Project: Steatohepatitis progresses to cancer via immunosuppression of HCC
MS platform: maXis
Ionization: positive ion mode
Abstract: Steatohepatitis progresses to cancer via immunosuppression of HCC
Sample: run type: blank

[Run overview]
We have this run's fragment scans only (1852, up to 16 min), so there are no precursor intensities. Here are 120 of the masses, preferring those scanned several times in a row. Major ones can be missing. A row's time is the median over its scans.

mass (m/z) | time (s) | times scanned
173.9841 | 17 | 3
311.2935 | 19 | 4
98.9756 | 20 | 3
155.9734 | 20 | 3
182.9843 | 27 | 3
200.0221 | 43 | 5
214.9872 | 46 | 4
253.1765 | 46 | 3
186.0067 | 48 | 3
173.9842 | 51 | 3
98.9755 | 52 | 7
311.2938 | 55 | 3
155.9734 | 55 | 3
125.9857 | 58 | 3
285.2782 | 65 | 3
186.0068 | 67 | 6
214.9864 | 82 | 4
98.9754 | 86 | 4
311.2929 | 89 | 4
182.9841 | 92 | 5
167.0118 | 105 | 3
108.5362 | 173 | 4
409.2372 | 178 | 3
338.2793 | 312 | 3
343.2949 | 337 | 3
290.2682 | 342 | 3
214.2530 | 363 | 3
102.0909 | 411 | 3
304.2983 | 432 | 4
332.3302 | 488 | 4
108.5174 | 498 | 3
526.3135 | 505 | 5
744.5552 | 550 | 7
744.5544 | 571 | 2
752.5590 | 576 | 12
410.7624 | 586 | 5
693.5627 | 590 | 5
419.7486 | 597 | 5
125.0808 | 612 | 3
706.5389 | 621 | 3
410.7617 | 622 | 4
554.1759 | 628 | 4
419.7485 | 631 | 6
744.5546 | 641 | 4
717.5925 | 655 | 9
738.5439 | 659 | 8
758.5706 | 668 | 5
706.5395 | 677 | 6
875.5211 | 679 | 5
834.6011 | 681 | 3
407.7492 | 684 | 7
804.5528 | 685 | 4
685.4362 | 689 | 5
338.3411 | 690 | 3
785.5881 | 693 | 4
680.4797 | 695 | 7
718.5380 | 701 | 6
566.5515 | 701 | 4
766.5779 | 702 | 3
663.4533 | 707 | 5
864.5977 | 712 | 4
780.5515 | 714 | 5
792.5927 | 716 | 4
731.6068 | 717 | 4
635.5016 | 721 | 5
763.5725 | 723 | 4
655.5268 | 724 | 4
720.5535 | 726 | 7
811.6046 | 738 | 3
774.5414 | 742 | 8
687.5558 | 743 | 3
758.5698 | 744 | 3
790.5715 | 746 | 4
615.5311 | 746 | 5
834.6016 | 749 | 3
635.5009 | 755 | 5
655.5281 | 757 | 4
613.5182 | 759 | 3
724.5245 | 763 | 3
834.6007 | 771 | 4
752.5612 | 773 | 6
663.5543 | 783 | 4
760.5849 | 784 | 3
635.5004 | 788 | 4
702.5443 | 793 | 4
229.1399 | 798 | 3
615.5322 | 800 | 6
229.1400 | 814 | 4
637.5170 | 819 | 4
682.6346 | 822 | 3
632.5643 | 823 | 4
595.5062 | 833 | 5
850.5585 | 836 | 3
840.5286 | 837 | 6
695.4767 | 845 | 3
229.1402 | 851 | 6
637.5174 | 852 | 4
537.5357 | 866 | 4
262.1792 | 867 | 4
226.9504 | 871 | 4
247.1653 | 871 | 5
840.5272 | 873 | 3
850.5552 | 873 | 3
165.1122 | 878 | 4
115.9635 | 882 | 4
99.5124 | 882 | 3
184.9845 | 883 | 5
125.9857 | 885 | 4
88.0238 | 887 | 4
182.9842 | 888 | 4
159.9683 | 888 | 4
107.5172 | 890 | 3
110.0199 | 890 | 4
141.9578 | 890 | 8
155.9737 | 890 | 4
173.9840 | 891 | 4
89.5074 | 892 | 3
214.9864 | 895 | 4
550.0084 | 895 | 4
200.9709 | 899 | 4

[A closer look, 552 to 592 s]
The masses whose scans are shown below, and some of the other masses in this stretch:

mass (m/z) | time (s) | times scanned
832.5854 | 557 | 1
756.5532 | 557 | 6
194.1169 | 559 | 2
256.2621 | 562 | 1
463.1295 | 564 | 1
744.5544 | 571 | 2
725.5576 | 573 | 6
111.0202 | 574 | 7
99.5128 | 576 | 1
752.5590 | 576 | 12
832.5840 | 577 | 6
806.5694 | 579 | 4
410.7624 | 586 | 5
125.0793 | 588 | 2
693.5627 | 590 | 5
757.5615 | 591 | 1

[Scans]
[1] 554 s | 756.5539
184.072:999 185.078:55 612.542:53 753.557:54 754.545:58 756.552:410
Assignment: Fragments are those of a phosphatidylcholine. Mass fits PC 34:3, C42H78NO8P, as [M+H]+. Only the total of carbons and double bonds is known.
Peak formulas, by exact mass: 184.072: C5H15NO4P+; 612.542: C37H75NO3P+ (loss of C5H4O5)

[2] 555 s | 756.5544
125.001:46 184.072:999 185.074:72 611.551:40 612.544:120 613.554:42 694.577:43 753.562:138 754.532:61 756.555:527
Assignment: Level 3: PC 34:3 | C42H78NO8P | [M+H]+.
Peak formulas, by exact mass: 125.001: C2H6O4P+; 184.072: C5H15NO4P+; 611.551: C38H76O3P+ (loss of C4H3NO5); 612.544: C37H75NO3P+ (loss of C5H4O5); 613.554: C41H73O3+ (loss of CH6NO5P); 756.555: C42H79NO8P+ (precursor)

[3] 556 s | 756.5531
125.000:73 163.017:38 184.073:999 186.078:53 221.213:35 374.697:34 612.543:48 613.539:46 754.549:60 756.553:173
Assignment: Level 3: PC 34:3 | C42H78NO8P | [M+H]+. Only the total of carbons and double bonds is known.
Peak formulas, by exact mass: 125.000: C2H6O4P+; 184.073: C5H15NO4P+; 612.543: C37H75NO3P+ (loss of C5H4O5); 756.553: C42H79NO8P+ (precursor)

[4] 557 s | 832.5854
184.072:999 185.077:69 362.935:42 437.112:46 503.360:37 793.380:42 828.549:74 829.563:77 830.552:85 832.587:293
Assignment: Likely the lipid PC 40:7 (C48H82NO8P, [M+H]+).
Peak formulas, by exact mass: 184.072: C5H15NO4P+; 832.587: C48H83NO8P+ (precursor)

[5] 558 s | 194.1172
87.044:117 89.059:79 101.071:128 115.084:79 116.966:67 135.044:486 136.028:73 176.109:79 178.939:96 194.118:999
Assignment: Tentative composition C11H16NO2+.
Peak formulas, by exact mass: 87.044: C4H7O2+ (loss of C7H9N); 135.044: C8H7O2+ (loss of C3H9N); 194.118: C11H16NO2+ (precursor)

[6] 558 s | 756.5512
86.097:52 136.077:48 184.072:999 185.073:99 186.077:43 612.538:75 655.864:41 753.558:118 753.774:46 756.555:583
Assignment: Level 3: PC 34:3 | C42H78NO8P | [M+H]+.
Peak formulas, by exact mass: 86.097: C5H12N+; 136.077: C8H10NO+; 184.072: C5H15NO4P+; 756.555: C42H79NO8P+ (precursor)

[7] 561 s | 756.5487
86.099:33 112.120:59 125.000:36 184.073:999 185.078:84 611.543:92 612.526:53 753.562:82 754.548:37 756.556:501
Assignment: Likely the lipid PC 34:3 (C42H78NO8P, [M+H]+).
Peak formulas, by exact mass: 184.073: C5H15NO4P+; 611.543: C41H71O3+; 756.556: C42H79NO8P+ (precursor)

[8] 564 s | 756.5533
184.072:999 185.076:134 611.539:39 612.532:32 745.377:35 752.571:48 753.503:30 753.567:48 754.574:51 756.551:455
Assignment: PC 34:3, C42H78NO8P, [M+H]+; phosphatidylcholine by its class-specific fragments.
Peak formulas, by exact mass: 184.072: C5H15NO4P+; 756.551: C42H79NO8P+ (precursor)

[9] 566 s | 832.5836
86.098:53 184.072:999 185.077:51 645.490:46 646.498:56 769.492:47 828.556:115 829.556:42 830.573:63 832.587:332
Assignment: Likely the lipid PC 40:7 (C48H82NO8P, [M+H]+).
Peak formulas, by exact mass: 184.072: C5H15NO4P+; 645.490: C36H70O7P+ (loss of C12H13NO); 832.587: C48H83NO8P+ (precursor)

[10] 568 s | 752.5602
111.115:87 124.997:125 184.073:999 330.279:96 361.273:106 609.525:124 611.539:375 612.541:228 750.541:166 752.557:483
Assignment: Tentative composition C43H79NO7P+.
Peak formulas, by exact mass: 111.115: C8H15+; 184.073: C5H15NO4P+; 330.279: C22H36NO+; 361.273: C23H37O3+; 611.539: C41H71O3+ (loss of C2H8NO4P); 752.557: C43H79NO7P+ (precursor)

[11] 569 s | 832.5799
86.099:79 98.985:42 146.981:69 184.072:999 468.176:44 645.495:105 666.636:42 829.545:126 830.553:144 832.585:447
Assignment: Ion C48H83NO8P+, likely [M+H]+ of C48H82NO8P; structure open. Likely class: Glycerophospholipids.
Peak formulas, by exact mass: 98.985: H4O4P+; 184.072: C5H15NO4P+; 468.176: C22H31NO8P+; 832.585: C48H83NO8P+ (precursor)

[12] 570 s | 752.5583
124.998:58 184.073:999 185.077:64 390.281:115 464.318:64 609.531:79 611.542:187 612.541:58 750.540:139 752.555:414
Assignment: Tentative composition C43H79NO7P+. Likely class: Glycerophospholipids.
Peak formulas, by exact mass: 124.998: C2H6O4P+; 184.073: C5H15NO4P+; 611.542: C41H71O3+ (loss of C2H8NO4P); 752.555: C43H79NO7P+ (precursor)

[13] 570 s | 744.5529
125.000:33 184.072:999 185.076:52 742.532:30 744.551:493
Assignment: The ion is C41H79NO8P+.
Peak formulas, by exact mass: 184.072: C5H15NO4P+; 744.551: C41H79NO8P+ (precursor)

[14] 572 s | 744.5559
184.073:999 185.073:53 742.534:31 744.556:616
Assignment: The ion is C41H79NO8P+.
Peak formulas, by exact mass: 184.073: C5H15NO4P+; 744.556: C41H79NO8P+ (precursor)

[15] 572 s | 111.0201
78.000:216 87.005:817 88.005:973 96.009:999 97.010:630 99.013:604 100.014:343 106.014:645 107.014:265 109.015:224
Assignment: Tentative composition C2H8O3P+. Some main peaks are unassigned, so the spectrum may be mixed.

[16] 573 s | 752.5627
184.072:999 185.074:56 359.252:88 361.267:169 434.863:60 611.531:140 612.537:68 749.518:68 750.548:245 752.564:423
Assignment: Tentative composition C43H79NO7P+. This scan alone may not settle the call.
Peak formulas, by exact mass: 184.072: C5H15NO4P+; 752.564: C43H79NO7P+ (precursor)

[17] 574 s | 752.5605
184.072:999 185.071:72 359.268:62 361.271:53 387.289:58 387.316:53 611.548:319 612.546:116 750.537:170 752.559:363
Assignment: Tentative composition C43H79NO7P+.
Peak formulas, by exact mass: 184.072: C5H15NO4P+; 359.268: C20H40O3P+; 361.271: C23H37O3+; 387.289: C25H39O3+; 612.546: C37H75NO3P+ (loss of C6H4O4); 752.559: C43H79NO7P+ (precursor)

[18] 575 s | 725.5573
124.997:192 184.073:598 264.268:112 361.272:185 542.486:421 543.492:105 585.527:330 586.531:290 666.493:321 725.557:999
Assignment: Tentative composition C41H78N2O6P+.
Peak formulas, by exact mass: 124.997: C4HN2O3+; 184.073: C5H15NO4P+; 264.268: C18H34N+; 586.531: C35H73NO3P+ (loss of C6H5NO3); 725.557: C41H78N2O6P+ (precursor)

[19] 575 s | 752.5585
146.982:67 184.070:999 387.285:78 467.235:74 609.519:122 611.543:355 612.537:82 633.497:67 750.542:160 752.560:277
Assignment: Tentative composition C43H79NO7P+.

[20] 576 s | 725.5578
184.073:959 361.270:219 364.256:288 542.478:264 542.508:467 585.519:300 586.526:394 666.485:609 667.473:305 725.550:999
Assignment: Precursor loses C3H9N to 666.485.

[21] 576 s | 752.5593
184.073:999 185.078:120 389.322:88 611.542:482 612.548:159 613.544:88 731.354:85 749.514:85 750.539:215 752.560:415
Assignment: Tentative composition C43H79NO7P+.
Peak formulas, by exact mass: 184.073: C5H15NO4P+; 611.542: C41H71O3+ (loss of C2H8NO4P); 752.560: C43H79NO7P+ (precursor)

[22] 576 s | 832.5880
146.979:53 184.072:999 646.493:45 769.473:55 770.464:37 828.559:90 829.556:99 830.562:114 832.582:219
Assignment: Likely the lipid PC 40:7 (C48H82NO8P, [M+H]+).
Peak formulas, by exact mass: 184.072: C5H15NO4P+; 646.493: C39H69NO4P+ (loss of C9H14O4); 832.582: C48H83NO8P+ (precursor)

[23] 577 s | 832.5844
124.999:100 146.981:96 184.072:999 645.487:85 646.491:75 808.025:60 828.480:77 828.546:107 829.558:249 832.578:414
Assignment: [M+H]+ of PC 40:7, C48H82NO8P.
Peak formulas, by exact mass: 124.999: C2H6O4P+; 184.072: C5H15NO4P+; 645.487: C36H70O7P+ (loss of C12H13NO); 646.491: C39H69NO4P+ (loss of C9H14O4); 832.578: C48H83NO8P+ (precursor)

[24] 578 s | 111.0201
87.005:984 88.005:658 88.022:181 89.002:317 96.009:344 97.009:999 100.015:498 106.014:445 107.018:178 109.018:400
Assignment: Not annotated.

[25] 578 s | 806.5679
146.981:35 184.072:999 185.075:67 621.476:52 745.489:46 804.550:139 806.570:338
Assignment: Ion C46H81NO8P+, likely [M+H]+ of C46H80NO8P; structure open.
Peak formulas, by exact mass: 184.072: C5H15NO4P+; 806.570: C46H81NO8P+ (precursor)

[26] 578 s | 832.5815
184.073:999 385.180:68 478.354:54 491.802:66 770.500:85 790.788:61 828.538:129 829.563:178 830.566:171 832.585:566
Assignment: Level 3: PC 40:7 | C48H82NO8P | [M+H]+.
Peak formulas, by exact mass: 184.073: C5H15NO4P+; 478.354: C28H48NO5+; 832.585: C48H83NO8P+ (precursor)

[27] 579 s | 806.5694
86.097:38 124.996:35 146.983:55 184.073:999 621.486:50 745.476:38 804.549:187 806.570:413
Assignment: Ion C46H81NO8P+, likely [M+H]+ of C46H80NO8P; structure open. Likely class: Glycerophospholipids.
Peak formulas, by exact mass: 146.983: C4H4O4P+; 184.073: C5H15NO4P+; 806.570: C46H81NO8P+ (precursor)

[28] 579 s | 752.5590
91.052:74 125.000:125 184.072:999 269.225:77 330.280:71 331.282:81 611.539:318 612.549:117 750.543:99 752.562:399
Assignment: Tentative composition C43H79NO7P+.
Peak formulas, by exact mass: 125.000: C2H6O4P+; 184.072: C5H15NO4P+; 269.225: C20H29+; 330.280: C22H36NO+; 331.282: C19H39O4+; 611.539: C41H71O3+ (loss of C2H8NO4P); 612.549: C37H75NO3P+ (loss of C6H4O4); 752.562: C43H79NO7P+ (precursor)

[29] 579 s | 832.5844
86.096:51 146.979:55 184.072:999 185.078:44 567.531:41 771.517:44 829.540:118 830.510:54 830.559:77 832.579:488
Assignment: Ion C48H83NO8P+, likely [M+H]+ of C48H82NO8P; structure open.
Peak formulas, by exact mass: 86.096: C5H12N+; 184.072: C5H15NO4P+; 832.579: C48H83NO8P+ (precursor)

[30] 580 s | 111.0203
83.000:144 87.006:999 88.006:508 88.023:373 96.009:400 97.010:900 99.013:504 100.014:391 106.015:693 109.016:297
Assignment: No confident match or formula.

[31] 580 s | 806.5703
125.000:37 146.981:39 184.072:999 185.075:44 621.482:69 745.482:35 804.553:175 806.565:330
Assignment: Ion C46H81NO8P+, likely [M+H]+ of C46H80NO8P; structure open.
Peak formulas, by exact mass: 184.072: C5H15NO4P+; 806.565: C46H81NO8P+ (precursor)

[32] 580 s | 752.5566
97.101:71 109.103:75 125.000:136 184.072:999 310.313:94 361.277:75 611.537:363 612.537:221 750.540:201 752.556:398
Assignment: Tentative composition C43H79NO7P+. Likely class: Glycerophospholipids.
Peak formulas, by exact mass: 97.101: C7H13+; 109.103: C8H13+; 125.000: C2H6O4P+; 184.072: C5H15NO4P+; 310.313: C20H40NO+; 611.537: C41H71O3+ (loss of C2H8NO4P); 612.537: C40H70NO3+ (loss of C3H9O4P); 752.556: C43H79NO7P+ (precursor)

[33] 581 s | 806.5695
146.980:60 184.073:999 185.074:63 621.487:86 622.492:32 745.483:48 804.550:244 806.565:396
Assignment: Ion C46H81NO8P+, likely [M+H]+ of C46H80NO8P; structure open.
Peak formulas, by exact mass: 184.073: C5H15NO4P+; 806.565: C46H81NO8P+ (precursor)

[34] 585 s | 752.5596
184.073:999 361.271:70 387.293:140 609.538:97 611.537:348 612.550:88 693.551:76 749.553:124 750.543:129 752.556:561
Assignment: Tentative composition C43H79NO7P+.
Peak formulas, by exact mass: 184.073: C5H15NO4P+; 361.271: C23H37O3+; 609.538: C38H74O3P+ (loss of C5H5NO4); 611.537: C41H71O3+ (loss of C2H8NO4P); 752.556: C43H79NO7P+ (precursor)

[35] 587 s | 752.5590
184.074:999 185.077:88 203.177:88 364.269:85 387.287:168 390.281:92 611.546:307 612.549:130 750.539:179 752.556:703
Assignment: Tentative composition C43H79NO7P+. Likely class: Glycerophospholipids.
Peak formulas, by exact mass: 387.287: C25H39O3+; 752.556: C43H79NO7P+ (precursor)

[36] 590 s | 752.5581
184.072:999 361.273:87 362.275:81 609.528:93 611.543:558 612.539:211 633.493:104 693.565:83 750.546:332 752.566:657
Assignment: Tentative composition C43H79NO7P+.
Peak formulas, by exact mass: 184.072: C5H15NO4P+; 361.273: C23H37O3+; 609.528: C41H69O3+; 611.543: C41H71O3+ (loss of C2H8NO4P); 752.566: C43H79NO7P+ (precursor)

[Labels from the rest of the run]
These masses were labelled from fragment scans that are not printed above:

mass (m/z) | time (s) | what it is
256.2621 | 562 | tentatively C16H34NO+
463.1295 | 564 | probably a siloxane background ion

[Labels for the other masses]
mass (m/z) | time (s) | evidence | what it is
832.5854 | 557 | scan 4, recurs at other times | likely PC 40:7, C48H82NO8P [M+H]+ (perhaps background, or a peak's tail)
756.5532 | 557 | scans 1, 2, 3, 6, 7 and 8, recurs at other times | PC 34:3, C42H78NO8P [M+H]+ (perhaps background, or a peak's tail)
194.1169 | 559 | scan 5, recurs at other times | tentatively C11H16NO2+ (perhaps background, or a peak's tail)
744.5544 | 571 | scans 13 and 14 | C41H79NO8P+
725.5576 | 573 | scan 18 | tentatively C41H78N2O6P+
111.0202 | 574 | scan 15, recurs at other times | tentatively C2H8O3P+ (the spectrum may be mixed) (perhaps background, or a peak's tail)
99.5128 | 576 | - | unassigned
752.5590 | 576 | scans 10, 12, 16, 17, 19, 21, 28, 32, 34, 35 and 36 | tentatively C43H79NO7P+
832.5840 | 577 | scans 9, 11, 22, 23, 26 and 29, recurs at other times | likely PC 40:7, C48H82NO8P [M+H]+ (perhaps background, or a peak's tail)
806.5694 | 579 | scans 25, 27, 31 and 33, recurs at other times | probably C46H80NO8P [M+H]+ (perhaps background, or a peak's tail)
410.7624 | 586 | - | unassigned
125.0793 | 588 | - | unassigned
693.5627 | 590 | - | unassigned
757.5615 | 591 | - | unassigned